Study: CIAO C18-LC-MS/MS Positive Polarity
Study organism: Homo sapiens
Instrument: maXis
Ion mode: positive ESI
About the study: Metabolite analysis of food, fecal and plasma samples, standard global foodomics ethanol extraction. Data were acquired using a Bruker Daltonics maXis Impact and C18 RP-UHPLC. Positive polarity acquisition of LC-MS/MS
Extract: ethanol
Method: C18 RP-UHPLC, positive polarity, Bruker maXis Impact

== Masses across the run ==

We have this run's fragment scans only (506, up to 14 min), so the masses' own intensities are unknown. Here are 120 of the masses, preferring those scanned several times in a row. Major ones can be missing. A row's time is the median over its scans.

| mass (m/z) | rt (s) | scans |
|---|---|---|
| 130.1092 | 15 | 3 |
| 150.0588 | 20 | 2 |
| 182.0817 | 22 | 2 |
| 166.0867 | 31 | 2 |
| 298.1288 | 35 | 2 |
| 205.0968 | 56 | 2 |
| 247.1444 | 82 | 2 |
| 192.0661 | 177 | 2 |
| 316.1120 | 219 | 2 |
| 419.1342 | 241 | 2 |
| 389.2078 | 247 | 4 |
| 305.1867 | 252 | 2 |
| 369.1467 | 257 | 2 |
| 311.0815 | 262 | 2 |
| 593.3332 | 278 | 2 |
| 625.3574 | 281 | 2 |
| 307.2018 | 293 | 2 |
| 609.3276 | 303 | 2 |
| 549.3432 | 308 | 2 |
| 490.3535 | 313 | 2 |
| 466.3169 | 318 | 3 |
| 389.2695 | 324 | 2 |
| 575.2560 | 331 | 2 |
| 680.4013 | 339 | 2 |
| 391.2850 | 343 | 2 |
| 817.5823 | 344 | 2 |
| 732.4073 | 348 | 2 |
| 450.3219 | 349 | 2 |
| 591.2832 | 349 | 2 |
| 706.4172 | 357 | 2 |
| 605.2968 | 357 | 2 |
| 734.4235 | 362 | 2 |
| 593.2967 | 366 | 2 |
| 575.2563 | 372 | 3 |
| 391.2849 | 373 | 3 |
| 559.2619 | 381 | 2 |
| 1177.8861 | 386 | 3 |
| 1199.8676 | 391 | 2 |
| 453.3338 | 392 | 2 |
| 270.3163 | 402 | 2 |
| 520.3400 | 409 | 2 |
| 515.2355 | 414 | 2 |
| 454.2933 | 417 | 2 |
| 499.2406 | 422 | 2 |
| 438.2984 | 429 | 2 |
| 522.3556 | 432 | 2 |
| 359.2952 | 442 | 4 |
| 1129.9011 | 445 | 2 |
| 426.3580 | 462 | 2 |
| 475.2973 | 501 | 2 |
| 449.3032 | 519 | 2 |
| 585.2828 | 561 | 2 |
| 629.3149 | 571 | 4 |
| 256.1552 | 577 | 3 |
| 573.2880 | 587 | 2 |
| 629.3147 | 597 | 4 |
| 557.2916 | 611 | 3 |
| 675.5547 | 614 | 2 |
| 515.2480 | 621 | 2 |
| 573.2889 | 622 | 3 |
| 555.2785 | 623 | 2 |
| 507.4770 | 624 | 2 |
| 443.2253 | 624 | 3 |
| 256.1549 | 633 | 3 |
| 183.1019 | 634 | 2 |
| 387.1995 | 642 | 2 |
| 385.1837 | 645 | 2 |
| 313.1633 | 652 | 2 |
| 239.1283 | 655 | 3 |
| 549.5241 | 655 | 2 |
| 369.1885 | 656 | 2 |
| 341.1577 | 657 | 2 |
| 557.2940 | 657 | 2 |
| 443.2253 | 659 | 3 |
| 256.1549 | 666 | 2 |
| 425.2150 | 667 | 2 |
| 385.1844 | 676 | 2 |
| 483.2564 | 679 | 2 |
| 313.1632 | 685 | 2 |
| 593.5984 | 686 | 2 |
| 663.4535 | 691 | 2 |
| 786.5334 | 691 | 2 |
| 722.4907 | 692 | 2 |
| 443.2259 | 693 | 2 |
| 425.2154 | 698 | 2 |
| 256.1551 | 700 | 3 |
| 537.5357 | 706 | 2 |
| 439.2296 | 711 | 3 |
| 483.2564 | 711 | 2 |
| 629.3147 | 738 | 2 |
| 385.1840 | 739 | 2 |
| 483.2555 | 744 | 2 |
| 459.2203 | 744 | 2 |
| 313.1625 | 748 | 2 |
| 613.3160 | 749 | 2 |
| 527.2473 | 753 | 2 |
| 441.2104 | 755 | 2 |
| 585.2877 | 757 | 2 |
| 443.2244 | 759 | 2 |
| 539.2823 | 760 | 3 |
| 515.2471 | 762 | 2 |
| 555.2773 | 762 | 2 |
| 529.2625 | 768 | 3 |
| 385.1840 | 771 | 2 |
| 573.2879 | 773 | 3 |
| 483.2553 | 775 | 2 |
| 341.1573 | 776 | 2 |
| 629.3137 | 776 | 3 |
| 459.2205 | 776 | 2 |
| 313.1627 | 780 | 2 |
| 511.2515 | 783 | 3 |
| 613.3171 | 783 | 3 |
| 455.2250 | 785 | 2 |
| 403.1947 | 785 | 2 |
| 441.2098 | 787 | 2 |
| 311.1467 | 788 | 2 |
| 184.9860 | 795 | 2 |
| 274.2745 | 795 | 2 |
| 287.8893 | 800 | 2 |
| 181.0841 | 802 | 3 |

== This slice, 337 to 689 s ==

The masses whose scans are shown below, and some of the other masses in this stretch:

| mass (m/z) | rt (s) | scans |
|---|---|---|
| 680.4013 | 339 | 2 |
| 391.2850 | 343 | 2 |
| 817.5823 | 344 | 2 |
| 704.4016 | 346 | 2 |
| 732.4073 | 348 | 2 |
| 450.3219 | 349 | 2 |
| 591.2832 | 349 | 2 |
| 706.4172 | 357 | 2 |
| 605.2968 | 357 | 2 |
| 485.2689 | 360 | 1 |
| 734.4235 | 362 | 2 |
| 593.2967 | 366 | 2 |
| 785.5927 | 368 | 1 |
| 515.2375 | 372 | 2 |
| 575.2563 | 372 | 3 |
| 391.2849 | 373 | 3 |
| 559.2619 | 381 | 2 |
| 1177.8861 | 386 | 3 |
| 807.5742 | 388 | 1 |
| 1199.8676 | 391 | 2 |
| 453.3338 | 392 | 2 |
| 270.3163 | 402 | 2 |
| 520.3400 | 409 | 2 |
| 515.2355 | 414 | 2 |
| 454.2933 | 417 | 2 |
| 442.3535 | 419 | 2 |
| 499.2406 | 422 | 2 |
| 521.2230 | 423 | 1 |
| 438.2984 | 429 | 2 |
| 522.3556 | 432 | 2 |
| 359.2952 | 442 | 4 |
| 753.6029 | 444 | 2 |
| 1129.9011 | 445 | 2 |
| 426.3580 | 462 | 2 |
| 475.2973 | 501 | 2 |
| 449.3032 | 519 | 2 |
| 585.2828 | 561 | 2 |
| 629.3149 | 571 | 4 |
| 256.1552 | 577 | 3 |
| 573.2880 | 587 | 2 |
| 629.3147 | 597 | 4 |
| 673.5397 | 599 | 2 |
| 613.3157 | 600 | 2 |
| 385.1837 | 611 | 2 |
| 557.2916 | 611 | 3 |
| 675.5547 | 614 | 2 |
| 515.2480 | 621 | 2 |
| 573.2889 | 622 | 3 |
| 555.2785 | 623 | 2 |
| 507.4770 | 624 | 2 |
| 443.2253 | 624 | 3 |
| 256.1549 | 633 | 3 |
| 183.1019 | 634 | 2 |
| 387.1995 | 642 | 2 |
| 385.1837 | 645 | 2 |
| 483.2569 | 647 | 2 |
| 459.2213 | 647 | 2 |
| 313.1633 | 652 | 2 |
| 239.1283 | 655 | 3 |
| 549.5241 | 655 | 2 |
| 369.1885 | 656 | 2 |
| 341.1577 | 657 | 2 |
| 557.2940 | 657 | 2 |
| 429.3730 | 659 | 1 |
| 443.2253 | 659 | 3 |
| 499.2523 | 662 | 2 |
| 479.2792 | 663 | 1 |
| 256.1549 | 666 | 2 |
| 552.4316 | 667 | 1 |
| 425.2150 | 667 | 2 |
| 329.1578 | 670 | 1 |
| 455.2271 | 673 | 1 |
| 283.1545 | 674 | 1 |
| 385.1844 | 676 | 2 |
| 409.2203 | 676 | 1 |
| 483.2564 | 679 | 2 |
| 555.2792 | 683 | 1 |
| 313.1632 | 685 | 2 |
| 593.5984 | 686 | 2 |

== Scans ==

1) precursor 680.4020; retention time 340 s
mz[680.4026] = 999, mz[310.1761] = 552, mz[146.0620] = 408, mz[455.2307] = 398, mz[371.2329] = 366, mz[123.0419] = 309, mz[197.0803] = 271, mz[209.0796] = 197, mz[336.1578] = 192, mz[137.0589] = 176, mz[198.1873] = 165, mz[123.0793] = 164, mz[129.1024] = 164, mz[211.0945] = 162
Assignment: No annotation.

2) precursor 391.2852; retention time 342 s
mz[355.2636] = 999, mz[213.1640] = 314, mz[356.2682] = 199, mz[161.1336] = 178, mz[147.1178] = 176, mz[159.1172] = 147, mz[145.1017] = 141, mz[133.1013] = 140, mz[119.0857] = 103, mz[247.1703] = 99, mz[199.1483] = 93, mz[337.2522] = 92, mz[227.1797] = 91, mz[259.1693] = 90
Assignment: cholic acid, C24H40O5, [M+H-H2O]+, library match (level 2). SMILES CC(CCC(=O)O)C1CCC2C3C(O)CC4CC(O)CCC4(C)C3CC(O)C12C.
Peak formulas, by exact mass: 119.0857 = C9H11+; 133.1013 = C10H13+; 145.1017 = C11H13+; 147.1178 = C11H15+; 159.1172 = C12H15+; 161.1336 = C12H17+; 199.1483 = C15H19+; 213.1640 = C16H21+; 227.1797 = C17H23+; 247.1703 = C16H23O2+; 259.1693 = C17H23O2+; 337.2522 = C24H33O+ (loss of 3 H2O); 355.2636 = C24H35O2+ (loss of 2 H2O)

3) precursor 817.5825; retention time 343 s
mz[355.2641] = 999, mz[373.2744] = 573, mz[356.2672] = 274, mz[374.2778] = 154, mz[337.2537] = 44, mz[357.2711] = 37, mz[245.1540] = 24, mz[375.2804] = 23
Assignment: Comes out with scan 2, and the two masses fit one molecule, C24H40O5, as [M+H-H2O]+ there and [2M+H]+ here. So this ion is probably C48H81O10+.
Peak formulas, by exact mass: 337.2537 = C24H33O+; 355.2641 = C24H35O2+; 373.2744 = C24H37O3+

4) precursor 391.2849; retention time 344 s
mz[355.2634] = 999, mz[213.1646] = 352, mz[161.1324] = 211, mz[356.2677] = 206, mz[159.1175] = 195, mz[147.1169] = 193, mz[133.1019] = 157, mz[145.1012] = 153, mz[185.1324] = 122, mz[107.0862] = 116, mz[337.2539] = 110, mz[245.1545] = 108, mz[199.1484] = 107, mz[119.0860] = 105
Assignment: cholic acid, C24H40O5, [M+H-H2O]+, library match (level 2). SMILES CC(CCC(=O)O)C1CCC2C3C(O)CC4CC(O)CCC4(C)C3CC(O)C12C Alternative with the same formula: 1,3,12-Trihydroxycholan-24-oic acid (CC(CCC(=O)O)C1CCC2C3CCC4CC(O)CC(O)C4(C)C3CC(O)C12C).
Peak formulas, by exact mass: 107.0862 = C8H11+; 119.0860 = C9H11+; 133.1019 = C10H13+; 145.1012 = C11H13+; 147.1169 = C11H15+; 159.1175 = C12H15+; 161.1324 = C12H17+; 185.1324 = C14H17+; 199.1484 = C15H19+; 213.1646 = C16H21+; 245.1545 = C16H21O2+; 337.2539 = C24H33O+ (loss of 3 H2O); 355.2634 = C24H35O2+ (loss of 2 H2O)

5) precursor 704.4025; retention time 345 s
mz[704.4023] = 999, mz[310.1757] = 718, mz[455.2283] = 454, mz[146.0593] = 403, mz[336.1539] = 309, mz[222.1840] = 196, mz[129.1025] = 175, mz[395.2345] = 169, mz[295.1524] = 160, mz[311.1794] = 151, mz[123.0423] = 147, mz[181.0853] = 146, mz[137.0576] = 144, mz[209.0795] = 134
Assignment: No annotation.

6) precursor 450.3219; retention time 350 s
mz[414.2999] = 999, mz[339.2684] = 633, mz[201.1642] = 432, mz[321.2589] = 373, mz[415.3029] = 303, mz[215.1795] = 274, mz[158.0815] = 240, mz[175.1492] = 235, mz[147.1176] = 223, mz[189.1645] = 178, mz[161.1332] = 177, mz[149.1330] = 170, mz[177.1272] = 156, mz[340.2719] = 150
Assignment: [M+H]+ of Glycoursodeoxycholic acid (C26H43NO5); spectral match. CC(CCC(=O)NCC(=O)O)C1CCC2C3C(O)CC4CC(O)CCC4(C)C3CCC12C Could also be glycodeoxycholic acid (CC(CCC(=O)NCC(=O)O)C1CCC2C3CCC4CC(O)CCC4(C)C3CC(O)C12C).
Peak formulas, by exact mass: 147.1176 = C11H15+; 149.1330 = C11H17+; 158.0815 = C7H12NO3+; 161.1332 = C12H17+; 175.1492 = C13H19+; 177.1272 = C12H17O+; 189.1645 = C14H21+; 201.1642 = C15H21+; 215.1795 = C16H23+; 321.2589 = C24H33+; 339.2684 = C24H35O+; 414.2999 = C26H40NO3+ (loss of 2 H2O)

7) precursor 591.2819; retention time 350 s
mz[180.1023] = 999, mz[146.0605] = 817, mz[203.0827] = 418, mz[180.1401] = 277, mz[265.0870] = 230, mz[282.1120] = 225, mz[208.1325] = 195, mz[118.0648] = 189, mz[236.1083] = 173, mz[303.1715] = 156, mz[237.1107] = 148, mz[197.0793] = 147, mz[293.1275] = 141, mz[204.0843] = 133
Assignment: Small ions: 118.0648 C8H8N+.

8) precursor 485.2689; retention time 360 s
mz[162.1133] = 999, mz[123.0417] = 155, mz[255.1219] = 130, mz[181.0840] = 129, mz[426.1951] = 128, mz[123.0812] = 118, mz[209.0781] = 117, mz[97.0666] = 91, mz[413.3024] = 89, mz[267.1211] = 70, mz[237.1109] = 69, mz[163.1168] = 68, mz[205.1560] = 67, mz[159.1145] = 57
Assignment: Losses from the precursor: C3H9N to 426.1951. Small ions: 162.1133 C7H16NO3+.

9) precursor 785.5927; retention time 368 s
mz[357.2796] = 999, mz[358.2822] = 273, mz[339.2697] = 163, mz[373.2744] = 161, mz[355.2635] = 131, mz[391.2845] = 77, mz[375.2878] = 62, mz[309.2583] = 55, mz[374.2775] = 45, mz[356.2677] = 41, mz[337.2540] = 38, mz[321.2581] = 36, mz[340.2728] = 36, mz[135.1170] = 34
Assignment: Ion formula C48H81O8+; adduct and structure open. (p = 1.00). Likely class: Steroids and steroid derivatives.
Peak formulas, by exact mass: 309.2583 = C23H33+; 339.2697 = C24H35O+; 355.2635 = C24H35O2+; 357.2796 = C24H37O2+; 373.2744 = C24H37O3+; 391.2845 = C24H39O4+

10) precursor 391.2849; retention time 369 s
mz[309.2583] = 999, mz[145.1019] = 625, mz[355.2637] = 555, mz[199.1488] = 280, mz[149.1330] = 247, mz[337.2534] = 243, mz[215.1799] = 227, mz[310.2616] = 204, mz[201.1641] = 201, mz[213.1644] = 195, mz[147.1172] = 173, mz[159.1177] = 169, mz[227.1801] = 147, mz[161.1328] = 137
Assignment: Neutral formula C24H38O4 ([M+H]+); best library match 12-Ketolithocholic acid, SMILES CC(CCC(=O)O)C1CCC2C3CCC4CC(O)CCC4(C)C3CC(=O)C12C.
Peak formulas, by exact mass: 145.1019 = C11H13+; 147.1172 = C11H15+; 149.1330 = C11H17+; 159.1177 = C12H15+; 161.1328 = C12H17+; 199.1488 = C15H19+; 201.1641 = C15H21+; 213.1644 = C16H21+; 215.1799 = C16H23+; 227.1801 = C17H23+; 309.2583 = C23H33+; 337.2534 = C24H33O+ (loss of 3 H2O); 355.2637 = C24H35O2+ (loss of 2 H2O)

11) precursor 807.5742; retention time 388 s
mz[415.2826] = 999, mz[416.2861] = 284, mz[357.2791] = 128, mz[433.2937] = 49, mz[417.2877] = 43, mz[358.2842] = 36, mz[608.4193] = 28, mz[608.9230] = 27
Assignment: Ion formula C48H80NaO8+; adduct and structure open. (p = 1.00). Likely class: Steroids and steroid derivatives.
Peak formulas, by exact mass: 415.2826 = C24H40NaO4+; 433.2937 = C24H42NaO5+

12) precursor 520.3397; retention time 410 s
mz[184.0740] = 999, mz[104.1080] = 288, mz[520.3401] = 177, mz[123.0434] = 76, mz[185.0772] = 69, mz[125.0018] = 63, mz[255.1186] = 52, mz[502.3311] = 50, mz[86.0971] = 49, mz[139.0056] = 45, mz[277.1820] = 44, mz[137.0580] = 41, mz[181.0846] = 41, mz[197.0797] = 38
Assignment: Lipid: LPC 18:2 (C26H50NO7P, [M+H]+). Double-bond position and branching are not determined.
Peak formulas, by exact mass: 86.0971 = C5H12N+; 104.1080 = C5H14NO+; 184.0740 = C5H15NO4P+; 277.1820 = C17H25O3+; 502.3311 = C26H49NO6P+ (loss of H2O); 520.3401 = C26H51NO7P+ precursor

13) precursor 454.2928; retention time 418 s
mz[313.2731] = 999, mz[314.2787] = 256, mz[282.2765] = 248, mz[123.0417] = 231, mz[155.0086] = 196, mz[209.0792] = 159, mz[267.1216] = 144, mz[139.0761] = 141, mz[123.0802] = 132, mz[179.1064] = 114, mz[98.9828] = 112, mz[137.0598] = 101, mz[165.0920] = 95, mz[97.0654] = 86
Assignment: [M+H]+ of LPE 16:0, C21H44NO7P (rule-based lipid annotation). The spectrum gives chain length, not branching or attachment site.
Peak formulas, by exact mass: 97.0654 = C6H9O+; 139.0761 = C8H11O2+; 165.0920 = C10H13O2+; 179.1064 = C11H15O2+; 313.2731 = C19H37O3+

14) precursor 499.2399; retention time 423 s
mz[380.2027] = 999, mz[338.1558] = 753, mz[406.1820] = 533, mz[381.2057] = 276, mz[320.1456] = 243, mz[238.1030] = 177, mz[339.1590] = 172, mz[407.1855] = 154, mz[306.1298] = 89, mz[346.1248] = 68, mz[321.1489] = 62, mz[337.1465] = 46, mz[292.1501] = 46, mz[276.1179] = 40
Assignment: [M+H]+ of C31H31FN2O3, probably CC(C)c1c(C(=O)Nc2ccccc2)c(-c2ccccc2)c(-c2ccc(F)cc2)n1CCCCC(=O)O. (p = 0.74).
Peak formulas, by exact mass: 238.1030 = C16H13FN+; 292.1501 = C20H19FN+; 346.1248 = C22H17FNO2+
Candidates for C31H31FN2O3 [M+H]+, with the chance of each: CC(C)c1c(C(=O)Nc2ccccc2)c(-c2ccccc2)c(-c2ccc(F)cc2)n1CCCCC(=O)O (0.74); not listed (0.26)

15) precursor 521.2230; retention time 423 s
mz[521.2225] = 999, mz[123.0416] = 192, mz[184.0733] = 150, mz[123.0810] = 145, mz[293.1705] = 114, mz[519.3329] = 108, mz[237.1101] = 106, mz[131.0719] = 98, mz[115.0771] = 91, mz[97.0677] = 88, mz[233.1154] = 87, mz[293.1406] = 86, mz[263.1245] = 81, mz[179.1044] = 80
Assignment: Comes out with scan 14, and the two masses fit one molecule, C31H31FN2O3, as [M+H]+ there and [M+Na]+ here. Without that clue: Not annotated.

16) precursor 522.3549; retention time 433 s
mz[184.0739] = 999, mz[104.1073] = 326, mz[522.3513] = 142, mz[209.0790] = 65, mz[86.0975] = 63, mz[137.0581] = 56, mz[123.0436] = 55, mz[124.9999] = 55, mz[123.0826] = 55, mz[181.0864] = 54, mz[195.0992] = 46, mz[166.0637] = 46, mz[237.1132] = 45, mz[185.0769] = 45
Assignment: Fragments are those of a lysophosphatidylcholine. Mass fits LPC 18:1, C26H52NO7P, as [M+H]+. Double-bond position and branching are not determined.
Peak formulas, by exact mass: 86.0975 = C5H12N+; 104.1073 = C5H14NO+; 124.9999 = C2H6O4P+; 166.0637 = C5H13NO3P+; 184.0739 = C5H15NO4P+; 522.3513 = C26H53NO7P+ precursor

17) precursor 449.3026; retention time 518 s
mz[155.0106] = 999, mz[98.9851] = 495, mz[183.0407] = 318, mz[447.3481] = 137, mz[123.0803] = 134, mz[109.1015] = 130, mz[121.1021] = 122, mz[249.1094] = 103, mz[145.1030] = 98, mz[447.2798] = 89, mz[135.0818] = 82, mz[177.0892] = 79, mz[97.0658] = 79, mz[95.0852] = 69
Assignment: A weak lead: LPA O-20:2, C23H45O6P, [M+H]+. (p = 0.59).
Peak formulas, by exact mass: 95.0852 = C7H11+; 97.0658 = C6H9O+; 98.9851 = H4O4P+; 109.1015 = C8H13+; 135.0818 = C9H11O+; 155.0106 = C3H8O5P+

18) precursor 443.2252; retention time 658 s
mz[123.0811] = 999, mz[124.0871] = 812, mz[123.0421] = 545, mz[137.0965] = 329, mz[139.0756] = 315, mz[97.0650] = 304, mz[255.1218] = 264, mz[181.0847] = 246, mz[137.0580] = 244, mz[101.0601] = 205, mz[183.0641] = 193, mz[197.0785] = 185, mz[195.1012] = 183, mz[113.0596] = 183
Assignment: Best ion formula, uncertain: C20H36NaO9+. A better scan would help confirm this. (p = 0.66).
Peak formulas, by exact mass: 97.0650 = C6H9O+; 101.0601 = C5H9O2+; 113.0596 = C6H9O2+; 137.0965 = C9H13O+; 139.0756 = C8H11O2+; 183.0641 = C7H12NaO4+

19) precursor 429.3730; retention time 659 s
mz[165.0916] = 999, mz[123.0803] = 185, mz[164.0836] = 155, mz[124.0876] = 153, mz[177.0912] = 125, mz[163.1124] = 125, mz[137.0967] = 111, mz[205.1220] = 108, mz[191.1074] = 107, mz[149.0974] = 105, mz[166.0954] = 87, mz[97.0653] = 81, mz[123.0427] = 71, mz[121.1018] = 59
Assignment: Likely formula C29H48O2 ([M+H]+, ion C29H49O2+). (p = 0.71).
Peak formulas, by exact mass: 97.0653 = C6H9O+; 137.0967 = C9H13O+; 149.0974 = C10H13O+; 163.1124 = C11H15O+; 164.0836 = C10H12O2+•; 165.0916 = C10H13O2+; 177.0912 = C11H13O2+; 191.1074 = C12H15O2+; 205.1220 = C13H17O2+

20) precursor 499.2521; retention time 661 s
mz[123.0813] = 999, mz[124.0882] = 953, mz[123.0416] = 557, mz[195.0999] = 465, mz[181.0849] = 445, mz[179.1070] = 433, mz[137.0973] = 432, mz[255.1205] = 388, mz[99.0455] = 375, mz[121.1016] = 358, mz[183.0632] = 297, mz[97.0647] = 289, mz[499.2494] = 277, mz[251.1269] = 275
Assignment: Best ion formula, uncertain: C23H40NaO10+. (p = 0.56).
Peak formulas, by exact mass: 97.0647 = C6H9O+; 137.0973 = C9H13O+; 179.1070 = C11H15O2+; 183.0632 = C7H12NaO4+; 251.1269 = C12H20NaO4+; 499.2494 = C23H40NaO10+ precursor

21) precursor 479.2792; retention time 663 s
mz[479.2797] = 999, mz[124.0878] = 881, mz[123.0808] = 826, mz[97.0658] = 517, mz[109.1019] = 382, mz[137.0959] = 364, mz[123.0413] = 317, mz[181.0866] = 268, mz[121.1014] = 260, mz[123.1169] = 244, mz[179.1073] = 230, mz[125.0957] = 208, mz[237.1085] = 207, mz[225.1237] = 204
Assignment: Small ions: 123.1169 C9H15+, 109.1019 C8H13+, 97.0658 C6H9O+.

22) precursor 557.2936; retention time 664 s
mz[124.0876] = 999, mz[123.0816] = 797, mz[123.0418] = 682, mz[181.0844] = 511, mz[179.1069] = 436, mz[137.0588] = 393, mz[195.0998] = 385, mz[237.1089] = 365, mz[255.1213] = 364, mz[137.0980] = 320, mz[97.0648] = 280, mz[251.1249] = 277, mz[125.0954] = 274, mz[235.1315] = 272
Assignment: Not annotated.

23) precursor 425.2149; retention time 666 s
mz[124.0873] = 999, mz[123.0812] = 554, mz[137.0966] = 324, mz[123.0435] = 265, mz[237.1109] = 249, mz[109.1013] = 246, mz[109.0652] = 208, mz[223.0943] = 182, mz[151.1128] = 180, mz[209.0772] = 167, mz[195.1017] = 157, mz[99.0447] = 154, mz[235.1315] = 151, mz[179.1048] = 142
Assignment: Likely formula C20H34O8 ([M+Na]+, ion C20H34NaO8+). A better scan would help confirm this. (p = 0.80).
Peak formulas, by exact mass: 99.0447 = C5H7O2+; 109.0652 = C7H9O+; 109.1013 = C8H13+; 137.0966 = C9H13O+; 151.1128 = C10H15O+; 179.1048 = C9H16NaO2+; 223.0943 = C10H16NaO4+; 235.1315 = C12H20NaO3+

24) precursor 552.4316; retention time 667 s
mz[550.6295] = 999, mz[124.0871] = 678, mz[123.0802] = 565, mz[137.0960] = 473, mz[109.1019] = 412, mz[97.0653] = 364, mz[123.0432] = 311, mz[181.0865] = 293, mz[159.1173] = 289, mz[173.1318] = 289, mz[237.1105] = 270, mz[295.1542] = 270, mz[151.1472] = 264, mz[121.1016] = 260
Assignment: Small ions: 159.1173 C12H15+, 124.0871 C6H10N3+, 109.1019 C8H13+, 97.0653 C6H9O+.

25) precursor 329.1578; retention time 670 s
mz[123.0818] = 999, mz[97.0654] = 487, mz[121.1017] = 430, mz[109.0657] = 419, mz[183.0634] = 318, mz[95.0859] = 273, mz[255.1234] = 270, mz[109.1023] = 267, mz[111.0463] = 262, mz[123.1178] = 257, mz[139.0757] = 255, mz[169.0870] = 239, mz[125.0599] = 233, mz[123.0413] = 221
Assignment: Small ions: 123.1178 C9H15+, 109.1023 C8H13+, 109.0657 C7H9O+, 97.0654 C6H9O+, 95.0859 C7H11+.

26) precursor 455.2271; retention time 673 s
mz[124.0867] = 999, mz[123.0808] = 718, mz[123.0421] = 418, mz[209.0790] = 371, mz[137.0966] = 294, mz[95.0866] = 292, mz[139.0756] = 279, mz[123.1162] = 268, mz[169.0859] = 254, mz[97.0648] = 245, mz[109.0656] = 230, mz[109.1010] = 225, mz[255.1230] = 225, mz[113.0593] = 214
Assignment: Small ions: 137.0966 C9H13O+, 124.0867 C6H10N3+, 109.1010 C8H13+, 109.0656 C7H9O+, 95.0866 C7H11+.

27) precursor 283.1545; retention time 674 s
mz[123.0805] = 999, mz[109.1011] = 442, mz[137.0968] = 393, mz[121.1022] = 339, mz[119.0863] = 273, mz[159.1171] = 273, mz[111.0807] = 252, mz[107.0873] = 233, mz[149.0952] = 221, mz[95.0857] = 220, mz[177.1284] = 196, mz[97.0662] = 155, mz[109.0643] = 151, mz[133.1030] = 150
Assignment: [M+H]+ of C15H22O5, probably artemisinin, CC1CCC2C(C)C(=O)OC3OC4(C)CCC1C32OO4. (p = 0.71).
Peak formulas, by exact mass: 95.0857 = C7H11+; 109.0643 = C7H9O+; 109.1011 = C8H13+; 111.0807 = C7H11O+; 119.0863 = C9H11+; 137.0968 = C9H13O+; 159.1171 = C12H15+; 177.1284 = C12H17O+
Candidates for C15H22O5 [M+H]+, with the chance of each: artemisinin, CC1CCC2C(C)C(=O)OC3OC4(C)CCC1C32OO4 (0.71); CC1CCC2CC(=O)OC3(C)OC4(C)CCC1C23OO4 (0.05); CC1CCC23OOC(C)(O2)C2OC3(C1)C(C)C(=O)C2C (0.04); CC1COC2OC3(C)CCC4C(C)C(=O)CC1C24OO3 (0.03); not listed (0.17)

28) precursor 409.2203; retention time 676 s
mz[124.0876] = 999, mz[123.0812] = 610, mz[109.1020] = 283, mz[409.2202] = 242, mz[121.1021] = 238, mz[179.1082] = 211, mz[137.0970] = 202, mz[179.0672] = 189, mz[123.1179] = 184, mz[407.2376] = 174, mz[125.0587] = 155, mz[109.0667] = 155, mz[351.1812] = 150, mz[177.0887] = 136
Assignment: Small ions: 137.0970 C9H13O+, 123.1179 C9H15+, 109.1020 C8H13+.

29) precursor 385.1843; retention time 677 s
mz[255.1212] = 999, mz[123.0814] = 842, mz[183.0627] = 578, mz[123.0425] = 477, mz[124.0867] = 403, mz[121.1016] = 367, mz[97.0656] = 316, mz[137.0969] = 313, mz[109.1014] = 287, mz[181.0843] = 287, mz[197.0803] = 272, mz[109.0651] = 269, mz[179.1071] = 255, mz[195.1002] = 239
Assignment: Small ions: 137.0969 C9H13O+, 109.1014 C8H13+, 109.0651 C7H9O+, 97.0656 C6H9O+.

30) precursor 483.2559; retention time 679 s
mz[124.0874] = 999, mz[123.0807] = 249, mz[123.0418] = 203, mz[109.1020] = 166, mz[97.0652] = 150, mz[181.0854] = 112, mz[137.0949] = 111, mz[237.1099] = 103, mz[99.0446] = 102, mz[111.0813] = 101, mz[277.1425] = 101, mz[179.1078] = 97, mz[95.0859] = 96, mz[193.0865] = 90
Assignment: Small ions: 124.0874 C6H10N3+, 111.0813 C7H11O+, 109.1020 C8H13+, 99.0446 C5H7O2+, 97.0652 C6H9O+, 95.0859 C7H11+.

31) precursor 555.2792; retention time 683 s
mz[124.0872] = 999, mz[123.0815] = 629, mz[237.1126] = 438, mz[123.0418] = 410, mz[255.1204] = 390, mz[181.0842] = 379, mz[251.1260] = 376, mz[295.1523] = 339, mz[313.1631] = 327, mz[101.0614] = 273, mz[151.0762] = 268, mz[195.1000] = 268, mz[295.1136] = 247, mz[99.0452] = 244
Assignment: Small ions: 124.0872 C6H10N3+, 99.0452 C5H7O2+.

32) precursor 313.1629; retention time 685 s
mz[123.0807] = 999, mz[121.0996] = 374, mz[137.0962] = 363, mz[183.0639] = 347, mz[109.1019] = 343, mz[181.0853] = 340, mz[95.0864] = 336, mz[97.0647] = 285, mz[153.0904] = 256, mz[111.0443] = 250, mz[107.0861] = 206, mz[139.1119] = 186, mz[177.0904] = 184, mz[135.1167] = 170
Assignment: Best ion formula, uncertain: C14H26NaO6+. This ion alone may not settle the call. (p = 0.62).
Peak formulas, by exact mass: 95.0864 = C7H11+; 97.0647 = C6H9O+; 107.0861 = C8H11+; 109.1019 = C8H13+; 111.0443 = C6H7O2+; 135.1167 = C10H15+; 137.0962 = C9H13O+; 139.1119 = C9H15O+; 183.0639 = C7H12NaO4+

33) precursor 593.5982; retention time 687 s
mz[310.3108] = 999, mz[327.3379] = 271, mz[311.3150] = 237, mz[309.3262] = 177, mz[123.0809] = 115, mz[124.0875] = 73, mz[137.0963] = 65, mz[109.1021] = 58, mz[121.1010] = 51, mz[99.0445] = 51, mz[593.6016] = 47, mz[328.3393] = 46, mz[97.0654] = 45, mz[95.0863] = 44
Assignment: [M+H]+ of C38H76N2O2; probably CCCCCCCCCCCCCCCCCC(=O)NCCNC(=O)CCCCCCCCCCCCCCCCC or a near isomer. (p = 0.71). Likely class: Fatty Acyls.
Peak formulas, by exact mass: 95.0863 = C7H11+; 97.0654 = C6H9O+; 99.0445 = C5H7O2+; 109.1021 = C8H13+; 137.0963 = C9H13O+; 309.3262 = C20H41N2+; 310.3108 = C20H40NO+; 327.3379 = C20H43N2O+; 593.6016 = C38H77N2O2+ precursor

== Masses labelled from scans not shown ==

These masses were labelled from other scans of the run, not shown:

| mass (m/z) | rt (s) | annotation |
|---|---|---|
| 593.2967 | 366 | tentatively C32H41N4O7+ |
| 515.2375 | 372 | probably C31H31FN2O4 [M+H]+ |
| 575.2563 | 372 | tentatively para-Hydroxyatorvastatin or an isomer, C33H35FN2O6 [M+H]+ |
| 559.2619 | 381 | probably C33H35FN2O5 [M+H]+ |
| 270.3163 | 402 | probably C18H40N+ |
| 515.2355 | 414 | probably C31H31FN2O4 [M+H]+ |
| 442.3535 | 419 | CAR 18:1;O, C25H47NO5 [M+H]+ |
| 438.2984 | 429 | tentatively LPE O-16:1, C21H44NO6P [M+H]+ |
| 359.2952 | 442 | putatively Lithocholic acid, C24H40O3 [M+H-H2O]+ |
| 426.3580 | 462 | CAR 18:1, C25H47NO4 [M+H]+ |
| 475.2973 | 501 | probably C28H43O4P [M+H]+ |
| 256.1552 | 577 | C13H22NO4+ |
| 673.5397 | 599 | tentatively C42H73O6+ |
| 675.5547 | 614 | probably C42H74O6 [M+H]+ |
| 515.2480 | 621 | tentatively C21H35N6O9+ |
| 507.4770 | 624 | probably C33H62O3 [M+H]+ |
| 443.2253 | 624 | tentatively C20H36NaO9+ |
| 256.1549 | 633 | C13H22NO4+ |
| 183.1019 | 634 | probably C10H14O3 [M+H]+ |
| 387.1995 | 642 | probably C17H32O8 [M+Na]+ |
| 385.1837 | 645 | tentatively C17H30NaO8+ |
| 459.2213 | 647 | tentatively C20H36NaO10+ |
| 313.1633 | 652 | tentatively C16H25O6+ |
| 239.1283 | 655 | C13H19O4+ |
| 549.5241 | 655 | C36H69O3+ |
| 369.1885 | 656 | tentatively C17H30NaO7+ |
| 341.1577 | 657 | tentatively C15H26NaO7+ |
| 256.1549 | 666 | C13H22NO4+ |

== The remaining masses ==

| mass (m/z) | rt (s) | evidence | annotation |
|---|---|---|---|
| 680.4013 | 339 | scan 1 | not assigned |
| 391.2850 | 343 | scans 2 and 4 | putatively cholic acid, C24H40O5 [M+H-H2O]+ |
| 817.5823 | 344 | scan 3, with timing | probably [2M+H]+ of the molecule that gives 391.2850 (putatively cholic acid) |
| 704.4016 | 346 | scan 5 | not assigned |
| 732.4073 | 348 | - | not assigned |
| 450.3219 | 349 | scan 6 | putatively Glycoursodeoxycholic acid or an isomer, C26H43NO5 [M+H]+ |
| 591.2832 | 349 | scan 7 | not assigned |
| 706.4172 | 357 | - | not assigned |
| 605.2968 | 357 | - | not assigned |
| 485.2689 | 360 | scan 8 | not assigned |
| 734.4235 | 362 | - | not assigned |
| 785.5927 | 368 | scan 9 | C48H81O8+ |
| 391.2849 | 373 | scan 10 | putatively 12-Ketolithocholic acid, C24H38O4 [M+H]+ |
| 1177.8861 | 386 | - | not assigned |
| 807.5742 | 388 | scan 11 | C48H80NaO8+ |
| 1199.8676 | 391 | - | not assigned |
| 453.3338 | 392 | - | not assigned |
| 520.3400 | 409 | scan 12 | LPC 18:2, C26H50NO7P [M+H]+ |
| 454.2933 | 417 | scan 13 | LPE 16:0, C21H44NO7P [M+H]+ |
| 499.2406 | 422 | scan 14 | likely CC(C)c1c(C(=O)Nc2ccccc2)c(-c2ccccc2)c(-c2ccc(F)cc2)n1CCCCC(=O)O, C31H31FN2O3 [M+H]+ |
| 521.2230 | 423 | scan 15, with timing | probably [M+Na]+ of the molecule that gives 499.2406 (C31H31FN2O3) |
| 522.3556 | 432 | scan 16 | LPC 18:1, C26H52NO7P [M+H]+ |
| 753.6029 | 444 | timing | probably [2M+H]+ of the molecule that gives 359.2952 (putatively Lithocholic acid) |
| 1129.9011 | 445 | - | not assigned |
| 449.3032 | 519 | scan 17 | tentatively LPA O-20:2, C23H45O6P [M+H]+ |
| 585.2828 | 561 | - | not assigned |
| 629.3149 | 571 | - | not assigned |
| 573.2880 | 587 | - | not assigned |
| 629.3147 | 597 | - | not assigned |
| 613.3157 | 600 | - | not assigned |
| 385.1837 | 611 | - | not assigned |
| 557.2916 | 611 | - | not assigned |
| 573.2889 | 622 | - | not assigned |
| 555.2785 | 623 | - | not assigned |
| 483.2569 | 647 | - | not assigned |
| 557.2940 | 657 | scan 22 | not assigned |
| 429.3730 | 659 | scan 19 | probably C29H48O2 [M+H]+ |
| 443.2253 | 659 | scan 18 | tentatively C20H36NaO9+ |
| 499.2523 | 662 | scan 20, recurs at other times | tentatively C23H40NaO10+ (perhaps background, or a peak's tail) |
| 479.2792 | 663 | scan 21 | not assigned |
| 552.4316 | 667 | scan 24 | not assigned |
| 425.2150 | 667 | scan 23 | probably C20H34O8 [M+Na]+ |
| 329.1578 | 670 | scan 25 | not assigned |
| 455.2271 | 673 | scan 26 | not assigned |
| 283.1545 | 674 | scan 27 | likely artemisinin, C15H22O5 [M+H]+ |
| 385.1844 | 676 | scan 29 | not assigned |
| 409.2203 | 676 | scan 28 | not assigned |
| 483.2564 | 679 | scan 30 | not assigned |
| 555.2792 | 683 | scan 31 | not assigned |
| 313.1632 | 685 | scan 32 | tentatively C14H26NaO6+ |
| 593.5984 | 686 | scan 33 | likely CCCCCCCCCCCCCCCCCC(=O)NCCNC(=O)CCCCCCCCCCCCCCCCC or an isomer, C38H76N2O2 [M+H]+, usually a lab contaminant |

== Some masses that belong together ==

- At 343 s, 2 masses probably come from one molecule, putatively cholic acid (C24H40O5): 391.2850 [M+H-H2O]+ and 817.5823 [2M+H]+.
- At 422 s, 2 masses probably come from one molecule, likely CC(C)c1c(C(=O)Nc2ccccc2)c(-c2ccccc2)c(-c2ccc(F)cc2)n1CCCCC(=O)O (C31H31FN2O3): 499.2406 [M+H]+ and 521.2230 [M+Na]+.
- At 442 s, 2 masses probably come from one molecule, putatively Lithocholic acid (C24H40O3): 359.2952 [M+H-H2O]+ and 753.6029 [2M+H]+.